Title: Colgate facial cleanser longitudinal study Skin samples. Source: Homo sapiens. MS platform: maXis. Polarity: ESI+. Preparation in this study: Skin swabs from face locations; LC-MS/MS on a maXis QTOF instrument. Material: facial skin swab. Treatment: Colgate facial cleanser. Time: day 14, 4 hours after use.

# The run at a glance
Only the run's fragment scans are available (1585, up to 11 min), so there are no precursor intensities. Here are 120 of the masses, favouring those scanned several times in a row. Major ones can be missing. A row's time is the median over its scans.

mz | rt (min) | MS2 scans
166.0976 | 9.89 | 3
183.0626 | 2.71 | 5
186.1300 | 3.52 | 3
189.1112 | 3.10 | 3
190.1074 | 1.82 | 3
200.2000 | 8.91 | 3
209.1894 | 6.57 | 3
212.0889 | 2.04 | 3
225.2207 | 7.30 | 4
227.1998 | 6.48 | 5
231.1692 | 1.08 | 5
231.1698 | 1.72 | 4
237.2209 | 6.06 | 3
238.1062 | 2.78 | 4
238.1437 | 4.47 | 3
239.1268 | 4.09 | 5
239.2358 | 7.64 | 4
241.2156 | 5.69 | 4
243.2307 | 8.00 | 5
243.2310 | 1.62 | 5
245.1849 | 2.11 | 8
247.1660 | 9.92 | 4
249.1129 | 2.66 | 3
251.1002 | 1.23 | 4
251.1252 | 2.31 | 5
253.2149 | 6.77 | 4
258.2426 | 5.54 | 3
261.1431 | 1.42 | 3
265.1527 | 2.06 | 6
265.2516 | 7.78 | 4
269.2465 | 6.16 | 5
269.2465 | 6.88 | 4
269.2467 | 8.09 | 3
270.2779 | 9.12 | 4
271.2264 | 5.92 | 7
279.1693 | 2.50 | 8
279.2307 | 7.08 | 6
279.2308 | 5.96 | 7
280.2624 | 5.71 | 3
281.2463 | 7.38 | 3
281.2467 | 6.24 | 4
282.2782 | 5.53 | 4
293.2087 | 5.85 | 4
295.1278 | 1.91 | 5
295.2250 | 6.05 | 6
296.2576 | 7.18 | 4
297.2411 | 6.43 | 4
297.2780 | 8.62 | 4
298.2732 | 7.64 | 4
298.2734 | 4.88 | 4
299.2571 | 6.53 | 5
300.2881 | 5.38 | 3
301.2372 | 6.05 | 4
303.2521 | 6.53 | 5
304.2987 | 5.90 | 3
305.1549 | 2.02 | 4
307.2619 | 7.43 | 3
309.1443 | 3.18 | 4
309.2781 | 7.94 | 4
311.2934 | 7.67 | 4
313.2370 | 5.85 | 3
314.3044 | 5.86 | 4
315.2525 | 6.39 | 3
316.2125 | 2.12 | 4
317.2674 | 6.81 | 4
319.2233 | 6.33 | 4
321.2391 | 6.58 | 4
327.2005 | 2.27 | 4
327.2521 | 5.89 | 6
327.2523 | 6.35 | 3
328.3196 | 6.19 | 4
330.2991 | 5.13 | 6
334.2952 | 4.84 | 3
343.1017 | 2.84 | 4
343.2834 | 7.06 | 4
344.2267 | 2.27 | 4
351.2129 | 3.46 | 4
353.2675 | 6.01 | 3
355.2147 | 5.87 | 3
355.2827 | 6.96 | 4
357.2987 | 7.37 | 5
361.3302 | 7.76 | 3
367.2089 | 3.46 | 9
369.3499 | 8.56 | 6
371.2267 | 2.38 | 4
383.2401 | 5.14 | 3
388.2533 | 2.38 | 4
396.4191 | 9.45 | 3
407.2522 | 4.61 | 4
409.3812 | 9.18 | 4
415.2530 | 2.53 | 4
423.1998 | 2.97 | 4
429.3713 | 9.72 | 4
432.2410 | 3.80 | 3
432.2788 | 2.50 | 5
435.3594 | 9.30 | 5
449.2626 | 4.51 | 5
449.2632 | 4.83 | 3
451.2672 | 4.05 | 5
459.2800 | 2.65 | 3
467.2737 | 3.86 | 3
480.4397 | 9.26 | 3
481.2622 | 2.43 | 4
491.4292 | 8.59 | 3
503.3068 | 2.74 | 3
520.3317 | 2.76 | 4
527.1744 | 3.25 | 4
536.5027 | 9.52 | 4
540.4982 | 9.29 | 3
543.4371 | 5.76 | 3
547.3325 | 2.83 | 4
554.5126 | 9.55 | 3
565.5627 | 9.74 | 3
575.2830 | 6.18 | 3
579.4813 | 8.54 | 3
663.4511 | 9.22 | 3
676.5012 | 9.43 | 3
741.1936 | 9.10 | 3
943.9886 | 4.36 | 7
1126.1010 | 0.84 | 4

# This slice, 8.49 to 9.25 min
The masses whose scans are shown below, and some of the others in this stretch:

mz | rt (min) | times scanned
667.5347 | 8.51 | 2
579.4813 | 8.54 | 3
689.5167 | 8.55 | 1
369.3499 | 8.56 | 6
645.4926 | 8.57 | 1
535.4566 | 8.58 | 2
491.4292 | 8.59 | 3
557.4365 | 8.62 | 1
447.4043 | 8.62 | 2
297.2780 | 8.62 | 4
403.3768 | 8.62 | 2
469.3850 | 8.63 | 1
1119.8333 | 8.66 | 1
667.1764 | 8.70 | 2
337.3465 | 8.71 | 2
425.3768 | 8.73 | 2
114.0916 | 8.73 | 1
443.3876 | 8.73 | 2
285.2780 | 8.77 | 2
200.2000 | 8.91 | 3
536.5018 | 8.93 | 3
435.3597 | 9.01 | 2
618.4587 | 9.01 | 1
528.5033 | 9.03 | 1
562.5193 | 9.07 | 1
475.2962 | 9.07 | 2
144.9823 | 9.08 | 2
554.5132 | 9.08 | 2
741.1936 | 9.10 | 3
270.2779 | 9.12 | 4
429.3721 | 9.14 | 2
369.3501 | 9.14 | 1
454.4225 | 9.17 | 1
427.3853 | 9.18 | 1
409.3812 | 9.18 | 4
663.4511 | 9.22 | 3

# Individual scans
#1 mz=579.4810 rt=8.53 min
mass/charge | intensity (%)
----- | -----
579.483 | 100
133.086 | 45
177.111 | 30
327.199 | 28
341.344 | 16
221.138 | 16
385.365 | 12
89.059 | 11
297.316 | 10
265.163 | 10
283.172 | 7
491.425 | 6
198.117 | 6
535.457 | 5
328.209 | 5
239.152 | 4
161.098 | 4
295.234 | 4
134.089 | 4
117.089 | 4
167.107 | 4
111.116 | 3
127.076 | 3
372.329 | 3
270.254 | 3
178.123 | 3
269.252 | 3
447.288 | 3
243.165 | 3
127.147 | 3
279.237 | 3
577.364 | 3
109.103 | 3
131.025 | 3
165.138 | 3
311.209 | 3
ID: C32H67O8+; most likely C32H66O8 as [M+H]+. No structure assigned. Estimated probability 0.91.
Structure candidates for C32H66O8 [M+H]+, most likely first: CCCCCCCCCCCCCCCCCCOCCOCCOCCOCCOCCOCCOCCO, p=40%; none of these, p=60%
Peak formulas, by exact mass: 111.116: C8H15+; 127.076: C7H11O2+; 127.147: C9H19+; 167.107: C10H15O2+; 265.163: C12H25O6+; 283.172: C12H27O7+; 297.316: C20H41O+; 327.199: C14H31O8+; 385.365: C24H49O3+; 491.425: C28H59O6+ (C4H8O2 lost); 535.457: C30H63O7+ (C2H4O lost); 579.483: C32H67O8+ (precursor)

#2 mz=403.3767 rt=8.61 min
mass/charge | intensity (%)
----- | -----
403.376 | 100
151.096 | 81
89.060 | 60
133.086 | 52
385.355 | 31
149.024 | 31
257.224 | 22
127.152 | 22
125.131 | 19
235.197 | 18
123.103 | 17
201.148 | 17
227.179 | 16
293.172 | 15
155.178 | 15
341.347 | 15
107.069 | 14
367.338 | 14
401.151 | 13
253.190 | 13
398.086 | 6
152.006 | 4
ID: C24H51O4+; most likely C24H50O4 as [M+H]+. No structure assigned. Estimated probability 0.92.
Structure candidates for C24H50O4 [M+H]+, most likely first: 2-[2-(2-octadecoxyethoxy)ethoxy]ethanol, CCCCCCCCCCCCCCCCCCOCCOCCOCCO, p=46%; 1-[2-[2-(2-nonoxyethoxy)ethoxy]ethoxy]nonane, CCCCCCCCCOCCOCCOCCOCCCCCCCCC, p=7%; 1-[2-[2-(2-octoxyethoxy)ethoxy]ethoxy]decane, CCCCCCCCCCOCCOCCOCCOCCCCCCCC, p=6%; 1-[2-[2-(2-pentoxyethoxy)ethoxy]ethoxy]tridecane, CCCCCCCCCCCCCOCCOCCOCCOCCCCC, p=4%; 1-[2-[2-(2-hexoxyethoxy)ethoxy]ethoxy]dodecane, CCCCCCCCCCCCOCCOCCOCCOCCCCCC, p=3%; none of these, p=34%
Peak formulas, by exact mass: 107.069: C4H11O3+; 125.131: C9H17+; 151.096: C6H15O4+; 155.178: C11H23+; 201.148: C11H21O3+; 403.376: C24H51O4+ (precursor)

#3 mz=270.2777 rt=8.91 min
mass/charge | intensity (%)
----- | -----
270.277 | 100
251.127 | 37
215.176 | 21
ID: Ion formula probably C17H36NO+. A better scan would help confirm this.

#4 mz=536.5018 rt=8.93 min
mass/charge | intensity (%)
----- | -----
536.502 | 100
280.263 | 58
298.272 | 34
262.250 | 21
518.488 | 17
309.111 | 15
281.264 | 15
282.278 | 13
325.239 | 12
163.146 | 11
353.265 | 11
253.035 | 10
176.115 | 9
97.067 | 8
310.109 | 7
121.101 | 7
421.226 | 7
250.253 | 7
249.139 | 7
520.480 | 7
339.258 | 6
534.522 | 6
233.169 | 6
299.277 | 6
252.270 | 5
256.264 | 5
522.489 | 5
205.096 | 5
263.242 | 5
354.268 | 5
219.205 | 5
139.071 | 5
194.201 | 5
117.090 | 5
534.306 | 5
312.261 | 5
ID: C34H66NO3+; most likely C34H65NO3 as [M+H]+. No structure assigned. Estimated probability 0.84.
Peak formulas, by exact mass: 117.090: C6H13O2+; 121.101: C9H13+; 250.253: C17H32N+; 256.264: C16H34NO+; 262.250: C18H32N+; 280.263: C18H34NO+; 282.278: C18H36NO+; 298.272: C18H36NO2+; 518.488: C34H64NO2+ (H2O lost); 522.489: C33H64NO3+ (CH2 lost); 536.502: C34H66NO3+ (precursor)

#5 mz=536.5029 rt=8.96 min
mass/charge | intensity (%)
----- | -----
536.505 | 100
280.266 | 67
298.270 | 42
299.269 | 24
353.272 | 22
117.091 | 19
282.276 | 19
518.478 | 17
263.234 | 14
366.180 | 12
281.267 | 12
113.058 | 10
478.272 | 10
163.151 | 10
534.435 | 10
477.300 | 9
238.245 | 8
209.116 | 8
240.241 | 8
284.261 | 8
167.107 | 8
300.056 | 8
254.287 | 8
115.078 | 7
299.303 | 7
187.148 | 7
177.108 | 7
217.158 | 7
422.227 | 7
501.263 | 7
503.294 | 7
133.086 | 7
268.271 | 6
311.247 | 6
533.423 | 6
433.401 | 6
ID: Ion formula probably C34H66NO3+.

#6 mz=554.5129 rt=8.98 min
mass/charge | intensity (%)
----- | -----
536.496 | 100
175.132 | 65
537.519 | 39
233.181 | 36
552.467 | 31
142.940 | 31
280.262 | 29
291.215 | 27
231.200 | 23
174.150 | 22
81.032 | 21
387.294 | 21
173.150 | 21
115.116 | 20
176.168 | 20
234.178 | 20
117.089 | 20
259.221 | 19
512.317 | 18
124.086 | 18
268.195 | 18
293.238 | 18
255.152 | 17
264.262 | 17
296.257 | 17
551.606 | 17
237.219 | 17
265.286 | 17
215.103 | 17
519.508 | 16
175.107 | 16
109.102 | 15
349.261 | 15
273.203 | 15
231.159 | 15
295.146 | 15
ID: Ion formula probably C34H68NO4+. Much of the strong signal is not assigned to this ion.

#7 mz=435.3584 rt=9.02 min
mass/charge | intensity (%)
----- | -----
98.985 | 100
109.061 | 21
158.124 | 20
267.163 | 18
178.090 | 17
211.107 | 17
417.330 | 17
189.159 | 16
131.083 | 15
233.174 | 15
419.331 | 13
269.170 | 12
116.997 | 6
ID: Tentatively Tris(2-ethylhexyl)phosphate, CCCCC(CC)COP(=O)(OCC(CC)CCCC)OCC(CC)CCCC or a related isomer (C24H51O4P, [M+H]+).

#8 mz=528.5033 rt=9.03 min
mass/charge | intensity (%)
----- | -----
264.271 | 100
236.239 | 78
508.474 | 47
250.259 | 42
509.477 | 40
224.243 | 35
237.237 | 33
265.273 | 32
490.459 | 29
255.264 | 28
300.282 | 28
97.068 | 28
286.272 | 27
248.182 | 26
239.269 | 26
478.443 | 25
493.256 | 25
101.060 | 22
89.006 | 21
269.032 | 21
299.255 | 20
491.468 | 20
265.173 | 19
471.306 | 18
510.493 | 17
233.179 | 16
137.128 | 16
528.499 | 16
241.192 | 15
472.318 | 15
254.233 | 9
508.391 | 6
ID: Neutral losses: H2O to 510.493. Small ions: 101.060 C5H9O2+.

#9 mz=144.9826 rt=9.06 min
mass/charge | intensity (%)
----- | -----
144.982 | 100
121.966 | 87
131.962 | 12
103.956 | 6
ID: Ion formula probably C5H2N2NaS+. A better scan would help confirm this.

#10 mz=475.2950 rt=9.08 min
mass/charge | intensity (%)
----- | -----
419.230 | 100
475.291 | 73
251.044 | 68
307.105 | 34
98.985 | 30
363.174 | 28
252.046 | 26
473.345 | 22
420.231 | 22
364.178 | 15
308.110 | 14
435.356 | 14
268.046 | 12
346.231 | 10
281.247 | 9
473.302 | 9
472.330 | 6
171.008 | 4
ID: Ion formula probably C28H44O4P+. A better scan would help confirm this.

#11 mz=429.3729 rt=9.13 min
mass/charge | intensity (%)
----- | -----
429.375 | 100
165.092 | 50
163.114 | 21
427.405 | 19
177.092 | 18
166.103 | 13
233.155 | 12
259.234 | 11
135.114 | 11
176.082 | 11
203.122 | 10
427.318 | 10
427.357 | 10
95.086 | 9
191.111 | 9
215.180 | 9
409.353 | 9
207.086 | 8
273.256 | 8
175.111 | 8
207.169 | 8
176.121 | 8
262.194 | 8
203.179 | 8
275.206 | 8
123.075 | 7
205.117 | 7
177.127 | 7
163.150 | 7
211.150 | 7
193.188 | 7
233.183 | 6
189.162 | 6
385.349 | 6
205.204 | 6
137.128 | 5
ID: Small ions: 95.086 C7H11+.

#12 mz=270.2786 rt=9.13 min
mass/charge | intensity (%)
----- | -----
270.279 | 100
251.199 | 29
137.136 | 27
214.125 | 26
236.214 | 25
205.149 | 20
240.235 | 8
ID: Ion formula probably C17H36NO+. A better scan would help confirm this. Much of the strong signal is not assigned to this ion.

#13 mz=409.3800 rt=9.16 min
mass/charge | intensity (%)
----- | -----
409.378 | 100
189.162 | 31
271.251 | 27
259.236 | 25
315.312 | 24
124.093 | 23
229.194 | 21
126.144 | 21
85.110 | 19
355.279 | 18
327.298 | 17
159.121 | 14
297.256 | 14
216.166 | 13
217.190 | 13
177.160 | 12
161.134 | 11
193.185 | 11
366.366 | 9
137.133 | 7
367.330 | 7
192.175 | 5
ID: Ion formula probably C30H49+. A better scan would help confirm this. Much of the strong signal is not assigned to this ion.

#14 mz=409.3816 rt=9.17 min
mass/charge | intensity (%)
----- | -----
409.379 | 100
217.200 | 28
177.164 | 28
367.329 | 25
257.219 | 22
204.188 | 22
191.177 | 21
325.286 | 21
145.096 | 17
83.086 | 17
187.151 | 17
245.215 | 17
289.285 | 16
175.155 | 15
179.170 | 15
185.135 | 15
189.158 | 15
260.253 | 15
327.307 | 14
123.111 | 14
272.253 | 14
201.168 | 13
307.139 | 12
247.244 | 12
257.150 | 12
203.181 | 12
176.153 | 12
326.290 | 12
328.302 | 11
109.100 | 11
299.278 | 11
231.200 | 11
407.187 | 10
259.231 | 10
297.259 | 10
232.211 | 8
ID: Composition C30H49+; not identified further. A better scan would help confirm this. Much of the strong signal is not assigned to this ion.

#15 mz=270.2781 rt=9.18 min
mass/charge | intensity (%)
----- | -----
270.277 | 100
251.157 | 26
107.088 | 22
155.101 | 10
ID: Ion formula probably C17H36NO+.

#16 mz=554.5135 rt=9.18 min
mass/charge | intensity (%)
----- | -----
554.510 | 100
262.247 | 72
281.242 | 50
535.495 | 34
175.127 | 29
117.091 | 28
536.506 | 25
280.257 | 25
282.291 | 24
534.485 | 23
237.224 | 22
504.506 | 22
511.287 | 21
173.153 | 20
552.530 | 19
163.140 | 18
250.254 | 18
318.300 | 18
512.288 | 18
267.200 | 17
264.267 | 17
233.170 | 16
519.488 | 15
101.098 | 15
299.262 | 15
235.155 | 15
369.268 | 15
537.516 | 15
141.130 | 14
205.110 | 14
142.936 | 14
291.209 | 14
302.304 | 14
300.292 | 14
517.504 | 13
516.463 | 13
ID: Ion formula probably C34H68NO4+.

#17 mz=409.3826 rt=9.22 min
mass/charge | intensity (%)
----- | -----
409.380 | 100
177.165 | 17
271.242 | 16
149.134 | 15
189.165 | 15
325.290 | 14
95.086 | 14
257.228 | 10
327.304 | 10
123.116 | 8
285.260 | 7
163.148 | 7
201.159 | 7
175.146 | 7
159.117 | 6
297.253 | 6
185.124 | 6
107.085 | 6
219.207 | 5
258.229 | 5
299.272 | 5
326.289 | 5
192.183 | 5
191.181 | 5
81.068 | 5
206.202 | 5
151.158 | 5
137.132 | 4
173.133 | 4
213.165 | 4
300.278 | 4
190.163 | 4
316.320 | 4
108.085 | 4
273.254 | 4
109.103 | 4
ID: Ion formula probably C30H49+. A better scan would help confirm this.

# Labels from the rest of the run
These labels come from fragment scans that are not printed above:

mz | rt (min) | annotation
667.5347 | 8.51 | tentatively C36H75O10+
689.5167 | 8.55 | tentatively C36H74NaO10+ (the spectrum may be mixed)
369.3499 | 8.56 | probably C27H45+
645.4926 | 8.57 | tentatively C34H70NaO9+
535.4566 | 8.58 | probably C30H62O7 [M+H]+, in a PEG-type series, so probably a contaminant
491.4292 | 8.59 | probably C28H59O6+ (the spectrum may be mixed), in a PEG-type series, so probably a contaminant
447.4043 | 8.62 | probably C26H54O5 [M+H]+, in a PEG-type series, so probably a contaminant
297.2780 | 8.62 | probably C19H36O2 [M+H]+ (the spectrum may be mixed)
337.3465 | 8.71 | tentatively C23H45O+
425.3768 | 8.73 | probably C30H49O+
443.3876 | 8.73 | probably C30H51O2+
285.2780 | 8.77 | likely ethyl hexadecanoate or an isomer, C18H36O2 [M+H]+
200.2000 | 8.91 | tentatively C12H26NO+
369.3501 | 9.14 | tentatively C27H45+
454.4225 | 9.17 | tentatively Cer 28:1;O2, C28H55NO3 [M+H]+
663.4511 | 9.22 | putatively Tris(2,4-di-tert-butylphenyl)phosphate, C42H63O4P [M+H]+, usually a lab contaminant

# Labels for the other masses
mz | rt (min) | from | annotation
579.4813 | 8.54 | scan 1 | probably C32H66O8 [M+H]+, in a PEG-type series, so probably a contaminant
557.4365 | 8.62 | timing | probably [M+Na]+ of the molecule that gives 535.4566 (C30H62O7), in a PEG-type series, so probably a contaminant
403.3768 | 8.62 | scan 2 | probably C24H50O4 [M+H]+, in a PEG-type series, so probably a contaminant
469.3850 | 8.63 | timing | probably [M+Na]+ of the molecule that gives 447.4043 (C26H54O5), in a PEG-type series, so probably a contaminant
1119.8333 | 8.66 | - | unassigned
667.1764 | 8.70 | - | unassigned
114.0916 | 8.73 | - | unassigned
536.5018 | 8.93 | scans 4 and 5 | probably C34H65NO3 [M+H]+
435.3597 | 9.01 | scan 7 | tentatively Tris(2-ethylhexyl)phosphate or an isomer, C24H51O4P [M+H]+, usually a lab contaminant
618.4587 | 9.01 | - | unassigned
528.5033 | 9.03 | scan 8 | unassigned
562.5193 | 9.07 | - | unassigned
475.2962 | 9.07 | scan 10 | tentatively C28H44O4P+
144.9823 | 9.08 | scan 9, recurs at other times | tentatively C5H2N2NaS+ (perhaps background, or a peak's tail)
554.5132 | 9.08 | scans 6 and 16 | tentatively C34H68NO4+ (the spectrum may be mixed)
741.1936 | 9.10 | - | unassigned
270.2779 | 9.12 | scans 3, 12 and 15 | tentatively C17H36NO+
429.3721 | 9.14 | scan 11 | unassigned
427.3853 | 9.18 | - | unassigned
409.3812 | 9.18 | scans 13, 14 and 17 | tentatively C30H49+ (the spectrum may be mixed)

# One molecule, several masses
- At 8.58 min, 2 masses probably come from one molecule, C30H62O7, in a PEG-type series, so probably a contaminant: 535.4566 [M+H]+ and 557.4365 [M+Na]+.
- At 8.62 min, 2 masses probably come from one molecule, C26H54O5, in a PEG-type series, so probably a contaminant: 447.4043 [M+H]+ and 469.3850 [M+Na]+.